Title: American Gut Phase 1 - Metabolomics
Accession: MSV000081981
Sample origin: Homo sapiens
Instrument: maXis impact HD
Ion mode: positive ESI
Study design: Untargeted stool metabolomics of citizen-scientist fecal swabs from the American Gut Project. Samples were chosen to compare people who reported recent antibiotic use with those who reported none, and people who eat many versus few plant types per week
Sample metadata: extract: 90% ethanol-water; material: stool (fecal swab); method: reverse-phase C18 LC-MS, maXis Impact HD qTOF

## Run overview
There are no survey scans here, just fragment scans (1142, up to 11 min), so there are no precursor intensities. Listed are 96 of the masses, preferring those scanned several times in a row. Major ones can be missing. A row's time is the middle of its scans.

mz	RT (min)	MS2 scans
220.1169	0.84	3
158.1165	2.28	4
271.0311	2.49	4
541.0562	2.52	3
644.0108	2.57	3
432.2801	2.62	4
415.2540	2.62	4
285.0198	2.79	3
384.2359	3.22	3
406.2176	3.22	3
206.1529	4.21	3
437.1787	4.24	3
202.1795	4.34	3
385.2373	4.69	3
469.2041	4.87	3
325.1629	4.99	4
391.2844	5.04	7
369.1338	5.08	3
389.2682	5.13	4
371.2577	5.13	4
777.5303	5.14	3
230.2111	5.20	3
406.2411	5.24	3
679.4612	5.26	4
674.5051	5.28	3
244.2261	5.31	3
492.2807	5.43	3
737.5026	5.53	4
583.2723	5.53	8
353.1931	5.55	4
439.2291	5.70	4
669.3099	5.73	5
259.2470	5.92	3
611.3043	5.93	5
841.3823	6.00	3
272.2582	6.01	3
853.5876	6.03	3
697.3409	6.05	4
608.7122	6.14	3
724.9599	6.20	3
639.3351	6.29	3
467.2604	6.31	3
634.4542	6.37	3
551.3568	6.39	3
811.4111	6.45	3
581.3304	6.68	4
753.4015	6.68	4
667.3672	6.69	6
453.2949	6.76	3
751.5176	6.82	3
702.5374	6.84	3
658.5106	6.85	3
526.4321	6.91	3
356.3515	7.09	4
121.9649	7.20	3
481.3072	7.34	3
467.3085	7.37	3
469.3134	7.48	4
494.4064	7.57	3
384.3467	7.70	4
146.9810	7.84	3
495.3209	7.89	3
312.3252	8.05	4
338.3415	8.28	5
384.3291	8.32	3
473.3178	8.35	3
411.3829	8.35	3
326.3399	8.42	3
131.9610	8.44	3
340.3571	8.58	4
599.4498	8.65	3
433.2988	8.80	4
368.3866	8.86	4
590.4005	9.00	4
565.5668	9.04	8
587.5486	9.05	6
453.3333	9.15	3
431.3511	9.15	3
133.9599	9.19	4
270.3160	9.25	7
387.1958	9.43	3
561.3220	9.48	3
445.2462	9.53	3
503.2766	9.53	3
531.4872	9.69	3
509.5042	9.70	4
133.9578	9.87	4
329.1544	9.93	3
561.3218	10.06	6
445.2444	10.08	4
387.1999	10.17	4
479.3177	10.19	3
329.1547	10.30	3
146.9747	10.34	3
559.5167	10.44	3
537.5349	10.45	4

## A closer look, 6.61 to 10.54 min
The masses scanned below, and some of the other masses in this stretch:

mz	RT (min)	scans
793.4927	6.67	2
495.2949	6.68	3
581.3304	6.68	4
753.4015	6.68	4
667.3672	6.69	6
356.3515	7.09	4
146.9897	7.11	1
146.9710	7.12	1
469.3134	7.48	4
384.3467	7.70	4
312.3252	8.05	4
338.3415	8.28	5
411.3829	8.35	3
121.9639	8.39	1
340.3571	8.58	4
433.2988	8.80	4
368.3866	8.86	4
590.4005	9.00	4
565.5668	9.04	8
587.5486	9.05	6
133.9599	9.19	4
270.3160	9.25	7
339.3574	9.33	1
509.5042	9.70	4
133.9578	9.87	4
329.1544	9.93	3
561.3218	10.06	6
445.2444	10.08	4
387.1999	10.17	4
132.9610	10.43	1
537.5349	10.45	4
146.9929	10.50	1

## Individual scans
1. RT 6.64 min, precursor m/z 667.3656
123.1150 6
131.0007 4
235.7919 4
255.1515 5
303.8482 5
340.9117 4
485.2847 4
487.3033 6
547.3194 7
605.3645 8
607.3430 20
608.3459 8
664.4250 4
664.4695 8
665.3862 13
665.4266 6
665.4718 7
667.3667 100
Precursor loses C2H4O2 to 607.3430, C6H12O6 to 487.3033.

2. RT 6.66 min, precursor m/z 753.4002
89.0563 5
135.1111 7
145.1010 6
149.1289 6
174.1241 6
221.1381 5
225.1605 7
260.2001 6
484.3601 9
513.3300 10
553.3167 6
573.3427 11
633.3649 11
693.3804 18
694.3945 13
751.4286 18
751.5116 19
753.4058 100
Precursor loses C2H4O2 to 693.3804. Low-mass fragments fit 145.1010 C11H13+.

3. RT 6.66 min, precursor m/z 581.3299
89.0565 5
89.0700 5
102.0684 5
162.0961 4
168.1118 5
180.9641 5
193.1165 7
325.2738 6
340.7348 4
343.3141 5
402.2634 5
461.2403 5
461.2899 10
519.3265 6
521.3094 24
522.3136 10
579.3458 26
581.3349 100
Precursor loses C2H4O2 to 521.3094. Low-mass fragments fit 89.0700 C3H9N2O+.

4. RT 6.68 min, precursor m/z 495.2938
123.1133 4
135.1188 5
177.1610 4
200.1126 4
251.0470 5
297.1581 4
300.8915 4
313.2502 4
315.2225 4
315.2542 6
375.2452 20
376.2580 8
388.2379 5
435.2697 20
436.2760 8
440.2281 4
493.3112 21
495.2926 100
Ion formula probably C25H44NaO8+. A better scan would help confirm this.

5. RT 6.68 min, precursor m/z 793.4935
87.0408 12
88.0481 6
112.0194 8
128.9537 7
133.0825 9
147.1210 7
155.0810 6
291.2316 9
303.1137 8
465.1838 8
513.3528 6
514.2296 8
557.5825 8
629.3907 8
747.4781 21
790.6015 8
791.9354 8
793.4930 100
The ion is C38H74NaO15+. This ion alone may not settle the call.

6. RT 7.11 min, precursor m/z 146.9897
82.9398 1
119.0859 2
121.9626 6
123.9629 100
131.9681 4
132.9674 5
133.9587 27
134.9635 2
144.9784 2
Reads as inorganic or metal-containing ion. Confidence 0.80.

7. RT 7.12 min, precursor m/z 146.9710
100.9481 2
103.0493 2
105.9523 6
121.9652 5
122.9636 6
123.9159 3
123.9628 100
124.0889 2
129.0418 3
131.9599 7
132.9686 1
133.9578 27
Reads as inorganic or metal-containing ion. Confidence 0.80.

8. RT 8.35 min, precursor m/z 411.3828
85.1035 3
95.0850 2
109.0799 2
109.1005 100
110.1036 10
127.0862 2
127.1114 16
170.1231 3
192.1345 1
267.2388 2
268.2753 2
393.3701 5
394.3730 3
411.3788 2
The ion is C26H51O3+. Confidence 1.00. Likely class: Fatty Acyls.
Assigned peaks: 411.3788 C26H51O3+ precursor; 393.3701 C26H49O2+ (loss of H2O); 127.1114 C8H15O+; 109.1005 C8H13+

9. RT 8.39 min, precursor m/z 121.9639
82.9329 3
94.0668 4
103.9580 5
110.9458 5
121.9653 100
Reads as inorganic or metal-containing ion. Confidence 0.65.

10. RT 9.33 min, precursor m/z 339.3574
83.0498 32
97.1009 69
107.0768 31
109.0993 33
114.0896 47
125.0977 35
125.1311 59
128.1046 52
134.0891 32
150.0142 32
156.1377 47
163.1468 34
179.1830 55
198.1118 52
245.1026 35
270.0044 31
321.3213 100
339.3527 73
Low-mass fragments fit 97.1009 C7H13+, 83.0498 C5H7O+.

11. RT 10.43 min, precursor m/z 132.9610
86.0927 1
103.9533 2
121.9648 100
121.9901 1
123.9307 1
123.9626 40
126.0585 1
Reads as inorganic or metal-containing ion. Confidence 0.80.

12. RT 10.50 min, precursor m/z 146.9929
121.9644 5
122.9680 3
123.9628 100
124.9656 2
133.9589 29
Reads as inorganic or metal-containing ion. Confidence 0.80.

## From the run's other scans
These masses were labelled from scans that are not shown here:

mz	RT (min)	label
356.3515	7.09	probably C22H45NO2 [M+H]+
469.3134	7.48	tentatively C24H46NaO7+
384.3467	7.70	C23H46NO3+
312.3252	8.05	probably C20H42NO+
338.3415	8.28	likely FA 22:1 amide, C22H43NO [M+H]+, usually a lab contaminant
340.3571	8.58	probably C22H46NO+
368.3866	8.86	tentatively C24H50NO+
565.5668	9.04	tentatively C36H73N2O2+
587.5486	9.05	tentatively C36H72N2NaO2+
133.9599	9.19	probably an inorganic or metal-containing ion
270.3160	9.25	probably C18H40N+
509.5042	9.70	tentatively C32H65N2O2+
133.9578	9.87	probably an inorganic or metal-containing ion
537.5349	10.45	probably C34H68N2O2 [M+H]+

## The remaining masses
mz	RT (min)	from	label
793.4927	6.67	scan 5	probably C38H74NaO15+
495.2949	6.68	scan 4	tentatively C25H44NaO8+
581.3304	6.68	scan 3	unknown
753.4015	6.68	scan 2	unknown
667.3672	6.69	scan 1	unknown
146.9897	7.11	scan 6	probably an inorganic or metal-containing ion
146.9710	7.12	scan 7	probably an inorganic or metal-containing ion
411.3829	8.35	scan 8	C26H51O3+
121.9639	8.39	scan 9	probably an inorganic or metal-containing ion
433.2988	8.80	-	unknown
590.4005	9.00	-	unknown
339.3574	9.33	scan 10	unknown
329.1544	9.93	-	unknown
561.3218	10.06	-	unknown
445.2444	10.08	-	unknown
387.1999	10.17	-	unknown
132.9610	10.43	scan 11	probably an inorganic or metal-containing ion
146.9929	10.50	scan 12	probably an inorganic or metal-containing ion